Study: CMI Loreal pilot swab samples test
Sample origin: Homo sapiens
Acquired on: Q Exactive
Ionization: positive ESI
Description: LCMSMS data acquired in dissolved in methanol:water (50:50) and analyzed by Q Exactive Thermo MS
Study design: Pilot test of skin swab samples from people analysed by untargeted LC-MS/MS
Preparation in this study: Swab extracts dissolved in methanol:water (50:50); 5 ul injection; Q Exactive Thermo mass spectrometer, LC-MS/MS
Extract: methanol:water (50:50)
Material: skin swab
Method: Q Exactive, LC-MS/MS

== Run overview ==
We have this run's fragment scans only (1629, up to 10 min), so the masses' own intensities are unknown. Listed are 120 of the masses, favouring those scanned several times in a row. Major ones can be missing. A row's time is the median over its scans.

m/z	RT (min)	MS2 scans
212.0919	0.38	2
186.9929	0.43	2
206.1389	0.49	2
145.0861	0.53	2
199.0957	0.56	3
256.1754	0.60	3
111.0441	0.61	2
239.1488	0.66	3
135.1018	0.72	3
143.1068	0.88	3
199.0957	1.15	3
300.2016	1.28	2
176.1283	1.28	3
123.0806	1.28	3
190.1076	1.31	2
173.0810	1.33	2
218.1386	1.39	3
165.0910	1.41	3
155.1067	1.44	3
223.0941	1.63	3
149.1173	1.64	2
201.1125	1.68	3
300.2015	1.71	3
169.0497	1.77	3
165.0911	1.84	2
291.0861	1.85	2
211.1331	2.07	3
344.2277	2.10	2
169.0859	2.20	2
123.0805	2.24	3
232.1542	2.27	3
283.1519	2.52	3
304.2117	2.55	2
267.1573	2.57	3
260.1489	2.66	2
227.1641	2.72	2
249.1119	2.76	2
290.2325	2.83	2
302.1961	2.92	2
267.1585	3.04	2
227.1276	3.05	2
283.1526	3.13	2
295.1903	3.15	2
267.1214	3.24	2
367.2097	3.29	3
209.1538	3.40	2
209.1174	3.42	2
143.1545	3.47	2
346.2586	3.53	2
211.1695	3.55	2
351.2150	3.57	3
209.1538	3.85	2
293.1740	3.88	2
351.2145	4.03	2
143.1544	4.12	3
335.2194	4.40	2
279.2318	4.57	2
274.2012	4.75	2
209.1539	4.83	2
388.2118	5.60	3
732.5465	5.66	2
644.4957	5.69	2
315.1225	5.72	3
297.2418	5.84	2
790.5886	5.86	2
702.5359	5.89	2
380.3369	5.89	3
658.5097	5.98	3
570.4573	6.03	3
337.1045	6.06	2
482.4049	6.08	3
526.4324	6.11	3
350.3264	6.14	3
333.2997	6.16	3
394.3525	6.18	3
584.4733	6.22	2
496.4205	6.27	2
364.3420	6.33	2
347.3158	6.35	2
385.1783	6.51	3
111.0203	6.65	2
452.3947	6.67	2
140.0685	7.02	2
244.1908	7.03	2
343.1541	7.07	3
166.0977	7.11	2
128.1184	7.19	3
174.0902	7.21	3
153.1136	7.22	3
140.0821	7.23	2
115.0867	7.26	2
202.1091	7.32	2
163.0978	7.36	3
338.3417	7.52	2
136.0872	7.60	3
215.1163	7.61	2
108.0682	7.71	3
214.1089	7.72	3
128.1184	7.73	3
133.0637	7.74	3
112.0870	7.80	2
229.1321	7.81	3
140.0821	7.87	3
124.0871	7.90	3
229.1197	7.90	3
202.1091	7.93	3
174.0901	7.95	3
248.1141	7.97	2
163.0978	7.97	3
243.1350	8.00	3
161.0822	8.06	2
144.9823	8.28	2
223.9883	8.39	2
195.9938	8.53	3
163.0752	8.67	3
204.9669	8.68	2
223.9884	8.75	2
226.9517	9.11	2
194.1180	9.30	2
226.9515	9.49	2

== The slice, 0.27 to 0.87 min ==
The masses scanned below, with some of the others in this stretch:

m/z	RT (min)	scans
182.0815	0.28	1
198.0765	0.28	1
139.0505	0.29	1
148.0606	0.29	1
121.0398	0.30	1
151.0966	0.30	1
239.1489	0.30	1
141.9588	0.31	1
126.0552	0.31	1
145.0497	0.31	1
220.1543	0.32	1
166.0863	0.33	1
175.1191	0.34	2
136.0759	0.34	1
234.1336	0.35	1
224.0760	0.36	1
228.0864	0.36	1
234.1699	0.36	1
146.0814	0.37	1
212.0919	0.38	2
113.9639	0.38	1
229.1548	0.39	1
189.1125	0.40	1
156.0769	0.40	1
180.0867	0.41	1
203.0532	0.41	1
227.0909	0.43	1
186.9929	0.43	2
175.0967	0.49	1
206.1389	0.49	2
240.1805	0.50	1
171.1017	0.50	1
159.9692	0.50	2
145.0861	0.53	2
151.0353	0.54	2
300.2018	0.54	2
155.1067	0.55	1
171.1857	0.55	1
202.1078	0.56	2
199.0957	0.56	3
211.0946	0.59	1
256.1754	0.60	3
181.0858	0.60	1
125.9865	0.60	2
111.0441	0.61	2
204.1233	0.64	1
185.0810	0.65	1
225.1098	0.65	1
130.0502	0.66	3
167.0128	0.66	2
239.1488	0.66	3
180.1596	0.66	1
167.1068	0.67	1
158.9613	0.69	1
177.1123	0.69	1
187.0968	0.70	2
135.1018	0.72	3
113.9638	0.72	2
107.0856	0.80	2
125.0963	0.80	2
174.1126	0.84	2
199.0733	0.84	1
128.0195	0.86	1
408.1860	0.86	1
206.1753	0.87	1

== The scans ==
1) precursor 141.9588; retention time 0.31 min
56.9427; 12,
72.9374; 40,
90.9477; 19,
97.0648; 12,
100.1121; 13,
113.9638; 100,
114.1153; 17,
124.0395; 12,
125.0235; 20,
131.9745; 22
Reads as inorganic or metal-containing ion.

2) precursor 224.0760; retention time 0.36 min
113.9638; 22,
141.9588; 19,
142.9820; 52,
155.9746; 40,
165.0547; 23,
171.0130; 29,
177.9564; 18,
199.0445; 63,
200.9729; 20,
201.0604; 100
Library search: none. Formula: undetermined.

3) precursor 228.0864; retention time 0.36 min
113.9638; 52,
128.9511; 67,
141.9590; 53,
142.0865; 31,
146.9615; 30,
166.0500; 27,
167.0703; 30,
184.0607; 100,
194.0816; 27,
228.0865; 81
Tentative composition C10H14NO5+.

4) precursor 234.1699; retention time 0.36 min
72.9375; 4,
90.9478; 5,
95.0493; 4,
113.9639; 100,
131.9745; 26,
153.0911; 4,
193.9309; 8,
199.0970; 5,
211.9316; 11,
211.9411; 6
Tentative composition C11H24NO4+. This spectrum alone may not be enough to confirm it. Some main peaks are unassigned, so the spectrum may be mixed.

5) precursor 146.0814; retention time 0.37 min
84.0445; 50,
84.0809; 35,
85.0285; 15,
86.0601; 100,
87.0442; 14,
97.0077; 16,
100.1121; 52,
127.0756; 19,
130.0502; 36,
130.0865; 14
Likely 4-acetamidobutanoate, CC(=O)NCCCC(=O)O (C6H11NO3, [M+H]+).
Possible structures for C6H11NO3 [M+H]+ (probability):
  79% 4-acetamidobutanoate, CC(=O)NCCCC(=O)O
  21% something else
Peak formulas, by exact mass:
  m/z 84.0445 C4H6NO+ (loss of C2H6O2)
  m/z 84.0809 C5H10N+ (loss of CH2O3)
  m/z 85.0285 C4H5O2+ (loss of C2H7NO)
  m/z 86.0601 C4H8NO+ from *CCNC(C)=O
  m/z 87.0442 C4H7O2+ from *CCCC(=O)O
  m/z 130.0502 C5H8NO3+ (loss of CH4)

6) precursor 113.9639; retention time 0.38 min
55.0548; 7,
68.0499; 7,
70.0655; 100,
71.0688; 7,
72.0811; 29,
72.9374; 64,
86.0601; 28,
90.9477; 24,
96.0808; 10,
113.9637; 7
Probably not a sample metabolite as such: iron adduct ion, FeC2H4NO+. This scan alone may not settle the call.

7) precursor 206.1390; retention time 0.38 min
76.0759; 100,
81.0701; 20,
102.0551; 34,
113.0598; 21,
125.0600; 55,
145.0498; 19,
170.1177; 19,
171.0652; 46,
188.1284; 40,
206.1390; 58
[M+H]+ of C9H19NO4; probably Dexpanthenol, CC(C)(CO)C(O)C(=O)NCCCO or a near isomer.
Possible structures for C9H19NO4 [M+H]+ (probability):
  34% Dexpanthenol, CC(C)(CO)C(O)C(=O)NCCCO
  3% CC(C)(CO)C(O)C(=O)OCCCN (in silico)
  63% something else
Peak formulas, by exact mass:
  m/z 76.0759 C3H10NO+ (loss of C6H10O3)
  m/z 81.0701 C6H9+
  m/z 102.0551 C4H8NO2+ (loss of C5H12O2)
  m/z 113.0598 C6H9O2+
  m/z 125.0600 C7H9O2+
  m/z 170.1177 C9H16NO2+ (loss of 2 H2O)
  m/z 188.1284 C9H18NO3+ (loss of H2O)
  m/z 206.1390 C9H20NO4+ (precursor)

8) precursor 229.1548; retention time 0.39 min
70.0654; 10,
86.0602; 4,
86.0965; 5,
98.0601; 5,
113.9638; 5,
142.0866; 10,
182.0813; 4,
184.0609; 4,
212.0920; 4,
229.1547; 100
Tentative composition C11H21N2O3+.
Peak formulas, by exact mass:
  m/z 70.0654 C4H8N+ (loss of C7H13NO3)
  m/z 86.0602 C4H8NO+ (loss of C7H13NO2)
  m/z 86.0965 C5H12N+ (loss of C6H9NO3)
  m/z 98.0601 C5H8NO+ (loss of C6H13NO2)
  m/z 142.0866 C7H12NO2+ (loss of C4H9NO)
  m/z 229.1547 C11H21N2O3+ (precursor)

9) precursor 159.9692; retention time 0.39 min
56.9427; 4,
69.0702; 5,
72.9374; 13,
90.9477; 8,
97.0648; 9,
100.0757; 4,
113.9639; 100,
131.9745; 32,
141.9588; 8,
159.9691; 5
Reads as inorganic or metal-containing ion.

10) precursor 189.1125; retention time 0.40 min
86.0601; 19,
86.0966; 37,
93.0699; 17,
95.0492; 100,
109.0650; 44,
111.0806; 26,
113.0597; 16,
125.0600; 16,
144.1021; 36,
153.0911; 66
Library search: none. Formula: undetermined. Neutral losses: 2 H2O to 153.0911. Fragments with one fitting formula: 144.1021 C7H14NO2+, 113.0597 C6H9O2+, 111.0806 C7H11O+, 86.0966 C5H12N+. Often a marker: 86.0966 (leucine or isoleucine immonium); isomers are possible.

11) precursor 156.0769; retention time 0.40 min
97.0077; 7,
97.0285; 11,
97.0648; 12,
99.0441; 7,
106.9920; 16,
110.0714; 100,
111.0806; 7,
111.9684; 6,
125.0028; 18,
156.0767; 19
Likely histidine, NC(Cc1c[nH]cn1)C(=O)O (C6H9N3O2, [M+H]+).
Possible structures for C6H9N3O2 [M+H]+ (probability):
  75% histidine, NC(Cc1c[nH]cn1)C(=O)O
  4% 2-(2-amino-1H-imidazol-5-yl)propanoic acid, CC(C(=O)O)c1cnc(N)[nH]1
  21% something else
Peak formulas, by exact mass:
  m/z 97.0285 C5H5O2+ (loss of CH5N3)
  m/z 99.0441 C5H7O2+ (loss of CH3N3)
  m/z 110.0714 C5H8N3+ histidine immonium
  m/z 156.0767 C6H10N3O2+ (precursor)

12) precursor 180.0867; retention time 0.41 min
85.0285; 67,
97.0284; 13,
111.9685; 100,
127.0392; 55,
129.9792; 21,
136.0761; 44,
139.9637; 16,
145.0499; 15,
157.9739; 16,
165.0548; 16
C6H14NO5+; most likely C6H10O5 as [M+NH4]+. No structure assigned. Some main peaks are unassigned, so the spectrum may be mixed.

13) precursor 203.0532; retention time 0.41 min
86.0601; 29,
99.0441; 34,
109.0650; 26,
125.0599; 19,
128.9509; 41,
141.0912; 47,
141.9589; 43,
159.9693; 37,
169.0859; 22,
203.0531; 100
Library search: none. Formula: undetermined. Fragments with one fitting formula: 99.0441 C5H7O2+.

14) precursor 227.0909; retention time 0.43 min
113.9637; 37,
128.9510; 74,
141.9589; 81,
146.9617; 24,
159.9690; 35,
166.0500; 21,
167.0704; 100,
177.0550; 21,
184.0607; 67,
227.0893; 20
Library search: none. Formula: undetermined. Neutral losses: C2H4O2 to 167.0704.

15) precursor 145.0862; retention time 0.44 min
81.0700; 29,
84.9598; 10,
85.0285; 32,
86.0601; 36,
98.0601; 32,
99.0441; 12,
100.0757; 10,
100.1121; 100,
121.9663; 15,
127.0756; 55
Tentative composition C7H13O3+. This scan alone may not settle the call. Some main peaks are unassigned, so the spectrum may be mixed.

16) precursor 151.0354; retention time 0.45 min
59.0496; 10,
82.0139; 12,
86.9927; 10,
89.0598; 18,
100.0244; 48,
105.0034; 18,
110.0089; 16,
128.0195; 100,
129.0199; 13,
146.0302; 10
Probably not a sample metabolite as such: magnesium adduct ion, MgC5H7N2O2+.

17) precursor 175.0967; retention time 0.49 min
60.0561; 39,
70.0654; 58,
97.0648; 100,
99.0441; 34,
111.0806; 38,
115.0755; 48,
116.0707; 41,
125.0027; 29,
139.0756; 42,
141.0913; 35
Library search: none. Formula: undetermined. Neutral losses: 2 H2O to 139.0756, C2H4O2 to 115.0755, CH2O2 + H2O to 111.0806. Fragments with one fitting formula: 141.0913 C8H13O2+, 116.0707 C5H10NO2+, 115.0755 C6H11O2+, 111.0806 C7H11O+, 99.0441 C5H7O2+, 97.0648 C6H9O+, 70.0654 C4H8N+. Often a marker: 70.0654 (proline immonium); isomers are possible.

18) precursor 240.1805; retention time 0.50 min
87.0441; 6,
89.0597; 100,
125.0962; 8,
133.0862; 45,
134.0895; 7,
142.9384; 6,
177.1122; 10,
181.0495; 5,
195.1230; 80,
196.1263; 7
Likely 3,6,9,12-Tetraoxatetradecan-1-ol, CCOCCOCCOCCOCCO (C10H22O5, [M+NH4]+). Class: Organooxygen compounds.
Possible structures for C10H22O5 [M+NH4]+ (probability):
  71% 3,6,9,12-Tetraoxatetradecan-1-ol, CCOCCOCCOCCOCCO
  29% something else
Peak formulas, by exact mass:
  m/z 87.0441 C4H7O2+
  m/z 89.0597 C4H9O2+
  m/z 125.0962 C8H13O+
  m/z 177.1122 C8H17O4+
  m/z 195.1230 C8H19O5+ (loss of C2H7N)

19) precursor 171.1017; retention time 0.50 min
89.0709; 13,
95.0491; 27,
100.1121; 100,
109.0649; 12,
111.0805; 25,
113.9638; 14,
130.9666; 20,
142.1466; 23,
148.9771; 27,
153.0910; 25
C9H15O3+; most likely C9H14O3 as [M+H]+. No structure assigned. Some main peaks are unassigned, so the spectrum may be mixed.

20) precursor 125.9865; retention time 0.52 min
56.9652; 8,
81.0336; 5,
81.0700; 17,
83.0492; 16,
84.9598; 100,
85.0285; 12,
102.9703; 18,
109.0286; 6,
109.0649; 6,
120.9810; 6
Probably not a sample metabolite as such: calcium adduct ion, CaC3H4NO2+.

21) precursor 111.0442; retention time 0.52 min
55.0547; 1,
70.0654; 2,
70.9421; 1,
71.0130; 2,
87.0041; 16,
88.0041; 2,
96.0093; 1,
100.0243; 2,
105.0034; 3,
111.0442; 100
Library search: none. Formula: undetermined. Fragments with one fitting formula: 71.0130 C3H3O2+, 55.0547 C4H7+.

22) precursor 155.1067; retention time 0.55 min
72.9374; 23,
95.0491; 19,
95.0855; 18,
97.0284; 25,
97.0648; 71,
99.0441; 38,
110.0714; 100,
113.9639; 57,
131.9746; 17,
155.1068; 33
C9H15O2+; most likely C9H14O2 as [M+H]+. No structure assigned. This scan alone may not settle the call.
Possible structures for C9H14O2 [M+H]+ (probability):
  6% 4-methyloct-3-ene-2,7-dione, CC(=O)C=C(C)CCC(C)=O
  5% 3-methyloct-3-ene-2,7-dione, CC(=O)CCC=C(C)C(C)=O
  89% something else
Peak formulas, by exact mass:
  m/z 95.0491 C6H7O+ (loss of C3H8O)
  m/z 95.0855 C7H11+ (loss of C2H4O2)
  m/z 97.0284 C5H5O2+ (loss of C4H10)
  m/z 97.0648 C6H9O+ (loss of C3H6O)
  m/z 99.0441 C5H7O2+ (loss of C4H8)
  m/z 155.1068 C9H15O2+ (precursor)

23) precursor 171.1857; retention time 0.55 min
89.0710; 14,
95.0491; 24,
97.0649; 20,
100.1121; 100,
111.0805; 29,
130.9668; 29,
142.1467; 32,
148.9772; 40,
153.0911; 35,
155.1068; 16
Tentative composition C10H23N2+. This scan alone may not settle the call. Some main peaks are unassigned, so the spectrum may be mixed.

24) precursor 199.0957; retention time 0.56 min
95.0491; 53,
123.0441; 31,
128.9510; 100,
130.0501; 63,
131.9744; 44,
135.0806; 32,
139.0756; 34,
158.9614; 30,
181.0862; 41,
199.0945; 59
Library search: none. Formula: undetermined. Neutral losses: H2O to 181.0862, C2H4O2 to 139.0756, CH2O2 + H2O to 135.0806. Fragments with one fitting formula: 139.0756 C8H11O2+, 135.0806 C9H11O+, 130.0501 C5H8NO3+, 123.0441 C7H7O2+, 95.0491 C6H7O+.

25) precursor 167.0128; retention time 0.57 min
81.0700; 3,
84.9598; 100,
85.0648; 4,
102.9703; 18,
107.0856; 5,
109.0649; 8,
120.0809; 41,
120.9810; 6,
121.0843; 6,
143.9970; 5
Probably not a sample metabolite as such: calcium adduct ion, CaC5H7N2O2+.

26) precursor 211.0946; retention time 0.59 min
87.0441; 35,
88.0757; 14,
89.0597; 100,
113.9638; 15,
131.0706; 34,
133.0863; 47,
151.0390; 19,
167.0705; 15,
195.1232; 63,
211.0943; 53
Tentative composition C9H16NaO4+. Another ion of the same compound would help confirm this.
Peak formulas, by exact mass:
  m/z 87.0441 C4H7O2+ (loss of C5H9NaO2)
  m/z 89.0597 C4H9O2+ (loss of C5H7NaO2)
  m/z 131.0706 C6H11O3+ (loss of C3H5NaO)
  m/z 133.0863 C6H13O3+ (loss of C3H3NaO)
  m/z 211.0943 C9H16NaO4+ (precursor)

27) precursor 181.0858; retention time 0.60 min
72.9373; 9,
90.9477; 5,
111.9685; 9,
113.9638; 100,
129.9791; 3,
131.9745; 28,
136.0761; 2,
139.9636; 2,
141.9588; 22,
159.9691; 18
Tentative composition C10H13O3+. Some main peaks are unassigned, so the spectrum may be mixed.

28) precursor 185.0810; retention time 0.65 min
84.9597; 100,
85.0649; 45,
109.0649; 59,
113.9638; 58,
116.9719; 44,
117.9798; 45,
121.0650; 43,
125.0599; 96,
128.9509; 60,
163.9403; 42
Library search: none. Formula: undetermined. Neutral losses: C2H4O2 to 125.0599, CH2O2 + H2O to 121.0650. Fragments with one fitting formula: 125.0599 C7H9O2+, 121.0650 C8H9O+, 109.0649 C7H9O+, 85.0649 C5H9O+.

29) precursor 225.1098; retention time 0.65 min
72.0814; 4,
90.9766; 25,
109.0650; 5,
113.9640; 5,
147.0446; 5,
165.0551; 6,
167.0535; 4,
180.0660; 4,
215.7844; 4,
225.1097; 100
Tentative composition C10H18NaO4+. Another ion of the same compound would help confirm this.

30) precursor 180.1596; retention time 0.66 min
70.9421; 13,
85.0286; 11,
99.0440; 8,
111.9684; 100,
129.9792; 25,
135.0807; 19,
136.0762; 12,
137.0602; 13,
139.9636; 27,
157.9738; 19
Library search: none. Formula: undetermined.

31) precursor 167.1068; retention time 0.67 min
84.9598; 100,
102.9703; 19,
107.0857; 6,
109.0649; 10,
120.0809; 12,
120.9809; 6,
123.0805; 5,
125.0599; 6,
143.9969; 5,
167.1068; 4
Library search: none. Formula: undetermined. Fragments with one fitting formula: 125.0599 C7H9O2+, 120.0809 C8H10N+, 109.0649 C7H9O+, 107.0857 C8H11+.

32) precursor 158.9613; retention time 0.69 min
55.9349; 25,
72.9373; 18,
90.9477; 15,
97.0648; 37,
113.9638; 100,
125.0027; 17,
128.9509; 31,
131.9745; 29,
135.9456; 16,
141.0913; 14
Reads as salt cluster ion.

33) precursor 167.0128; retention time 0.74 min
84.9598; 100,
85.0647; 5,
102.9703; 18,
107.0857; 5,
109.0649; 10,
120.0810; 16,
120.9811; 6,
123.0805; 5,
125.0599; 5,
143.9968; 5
Probably not a sample metabolite as such: calcium adduct ion, CaC5H7N2O2+.

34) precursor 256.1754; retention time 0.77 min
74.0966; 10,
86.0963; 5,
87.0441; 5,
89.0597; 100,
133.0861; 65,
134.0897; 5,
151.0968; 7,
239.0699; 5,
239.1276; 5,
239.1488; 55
Likely pentaethylene glycol, OCCOCCOCCOCCOCCO (C10H22O6, [M+NH4]+). Class: Organooxygen compounds.
Possible structures for C10H22O6 [M+NH4]+ (probability):
  89% pentaethylene glycol, OCCOCCOCCOCCOCCO
  11% something else
Peak formulas, by exact mass:
  m/z 87.0441 C4H7O2+
  m/z 89.0597 C4H9O2+ from *CCOCCO
  m/z 133.0861 C6H13O3+ from *CCOCCOCCO
  m/z 151.0968 C6H15O4+ from *OCCOCCOCCO
  m/z 239.1488 C10H23O6+ (loss of NH3)

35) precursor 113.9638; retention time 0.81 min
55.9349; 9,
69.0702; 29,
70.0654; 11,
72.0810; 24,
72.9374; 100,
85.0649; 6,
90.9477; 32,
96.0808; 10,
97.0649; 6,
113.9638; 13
Probably not a sample metabolite as such: iron adduct ion, FeC2H4NO+. This scan alone may not settle the call.

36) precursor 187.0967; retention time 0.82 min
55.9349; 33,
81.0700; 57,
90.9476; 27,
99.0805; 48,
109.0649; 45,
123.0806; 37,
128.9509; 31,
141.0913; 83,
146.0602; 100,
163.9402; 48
C9H15O4+; most likely C9H14O4 as [M+H]+. No structure assigned. Some main peaks are unassigned, so the spectrum may be mixed.

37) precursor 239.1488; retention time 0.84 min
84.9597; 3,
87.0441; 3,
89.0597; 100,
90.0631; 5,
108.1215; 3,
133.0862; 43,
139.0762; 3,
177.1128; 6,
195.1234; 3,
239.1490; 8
Appears at about the same time as scan 34, and the two masses fit one molecule, C10H22O6, as [M+NH4]+ there and [M+H]+ here. Likely pentaethylene glycol, OCCOCCOCCOCCOCCO (C10H22O6, [M+H]+).
Possible structures for C10H22O6 [M+H]+ (probability):
  88% pentaethylene glycol, OCCOCCOCCOCCOCCO
  12% something else
Peak formulas, by exact mass:
  m/z 89.0597 C4H9O2+ from *CCOCCO
  m/z 133.0862 C6H13O3+ from *CCOCCOCCO
  m/z 177.1128 C8H17O4+ from *CCOCCOCCOCCO
  m/z 239.1490 C10H23O6+ (precursor)

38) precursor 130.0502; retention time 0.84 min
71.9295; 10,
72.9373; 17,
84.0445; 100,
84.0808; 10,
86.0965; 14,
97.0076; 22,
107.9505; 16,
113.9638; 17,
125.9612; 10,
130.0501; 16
C5H8NO3+; most likely C5H7NO3 as [M+H]+. No structure assigned.

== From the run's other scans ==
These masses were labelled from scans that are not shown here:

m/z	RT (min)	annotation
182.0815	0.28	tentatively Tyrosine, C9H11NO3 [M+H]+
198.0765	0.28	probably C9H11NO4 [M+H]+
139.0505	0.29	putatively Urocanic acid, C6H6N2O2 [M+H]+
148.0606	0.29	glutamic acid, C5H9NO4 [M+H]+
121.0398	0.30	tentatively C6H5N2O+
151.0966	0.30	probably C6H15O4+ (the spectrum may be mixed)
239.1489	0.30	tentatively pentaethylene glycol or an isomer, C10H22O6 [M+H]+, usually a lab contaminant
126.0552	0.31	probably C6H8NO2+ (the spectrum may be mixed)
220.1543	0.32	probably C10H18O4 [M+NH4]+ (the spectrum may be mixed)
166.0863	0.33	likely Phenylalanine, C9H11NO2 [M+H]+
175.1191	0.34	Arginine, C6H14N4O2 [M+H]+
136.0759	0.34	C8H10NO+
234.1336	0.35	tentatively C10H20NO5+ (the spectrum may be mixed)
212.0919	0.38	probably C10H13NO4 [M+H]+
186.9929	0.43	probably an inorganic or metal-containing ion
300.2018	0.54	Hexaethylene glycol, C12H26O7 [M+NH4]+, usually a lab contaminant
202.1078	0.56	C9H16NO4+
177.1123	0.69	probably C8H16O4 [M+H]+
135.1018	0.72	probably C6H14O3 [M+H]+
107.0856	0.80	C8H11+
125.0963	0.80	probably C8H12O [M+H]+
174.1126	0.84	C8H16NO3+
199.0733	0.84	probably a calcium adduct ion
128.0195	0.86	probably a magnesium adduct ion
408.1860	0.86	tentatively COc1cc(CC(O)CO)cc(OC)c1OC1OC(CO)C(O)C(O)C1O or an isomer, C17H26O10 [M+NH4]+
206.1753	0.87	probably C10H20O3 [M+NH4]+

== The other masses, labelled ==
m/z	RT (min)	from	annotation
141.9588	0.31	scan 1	probably an inorganic or metal-containing ion
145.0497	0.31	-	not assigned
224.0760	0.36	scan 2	not assigned
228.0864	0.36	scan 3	tentatively C10H14NO5+
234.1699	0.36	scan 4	tentatively C11H24NO4+ (the spectrum may be mixed)
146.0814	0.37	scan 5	likely 4-acetamidobutanoate, C6H11NO3 [M+H]+
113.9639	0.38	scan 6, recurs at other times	probably an iron adduct ion (perhaps background, or a peak's tail)
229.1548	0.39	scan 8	tentatively C11H21N2O3+
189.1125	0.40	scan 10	not assigned
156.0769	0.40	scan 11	likely histidine, C6H9N3O2 [M+H]+
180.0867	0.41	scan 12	probably C6H10O5 [M+NH4]+ (the spectrum may be mixed)
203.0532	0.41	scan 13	not assigned
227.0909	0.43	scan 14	not assigned
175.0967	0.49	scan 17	not assigned
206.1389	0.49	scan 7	likely Dexpanthenol or an isomer, C9H19NO4 [M+H]+
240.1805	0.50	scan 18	likely 3,6,9,12-Tetraoxatetradecan-1-ol, C10H22O5 [M+NH4]+, usually a lab contaminant
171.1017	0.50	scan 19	probably C9H14O3 [M+H]+ (the spectrum may be mixed)
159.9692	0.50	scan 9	probably an inorganic or metal-containing ion
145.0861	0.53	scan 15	tentatively C7H13O3+ (the spectrum may be mixed)
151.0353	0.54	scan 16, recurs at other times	probably a magnesium adduct ion (perhaps background, or a peak's tail)
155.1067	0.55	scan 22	probably C9H14O2 [M+H]+
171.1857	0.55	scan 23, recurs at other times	tentatively C10H23N2+ (the spectrum may be mixed) (perhaps background, or a peak's tail)
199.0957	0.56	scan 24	not assigned
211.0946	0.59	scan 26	tentatively C9H16NaO4+
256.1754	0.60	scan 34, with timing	probably [M+NH4]+ of the molecule that gives 239.1488 (likely pentaethylene glycol), usually a lab contaminant
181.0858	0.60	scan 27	tentatively C10H13O3+ (the spectrum may be mixed)
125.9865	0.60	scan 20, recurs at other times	probably a calcium adduct ion (perhaps background, or a peak's tail)
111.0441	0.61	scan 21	not assigned
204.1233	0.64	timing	probably [M+NH4]+ of the molecule that gives 187.0968 (C9H14O4)
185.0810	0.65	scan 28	not assigned
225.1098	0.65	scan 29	tentatively C10H18NaO4+
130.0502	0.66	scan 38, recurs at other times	probably C5H7NO3 [M+H]+ (perhaps background, or a peak's tail)
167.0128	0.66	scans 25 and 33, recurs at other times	probably a calcium adduct ion (perhaps background, or a peak's tail)
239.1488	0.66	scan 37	likely pentaethylene glycol, C10H22O6 [M+H]+, usually a lab contaminant
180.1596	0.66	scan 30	not assigned
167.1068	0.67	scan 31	not assigned
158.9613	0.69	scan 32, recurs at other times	probably a salt cluster ion (perhaps background, or a peak's tail)
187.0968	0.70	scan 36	probably C9H14O4 [M+H]+ (the spectrum may be mixed)
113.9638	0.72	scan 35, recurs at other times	probably an iron adduct ion (perhaps background, or a peak's tail)

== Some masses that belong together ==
- At 0.66 min, 2 masses probably come from one molecule, likely pentaethylene glycol (C10H22O6), usually a lab contaminant: 239.1488 [M+H]+ and 256.1754 [M+NH4]+.
- At 0.70 min, 2 masses probably come from one molecule, C9H14O4: 187.0968 [M+H]+ and 204.1233 [M+NH4]+.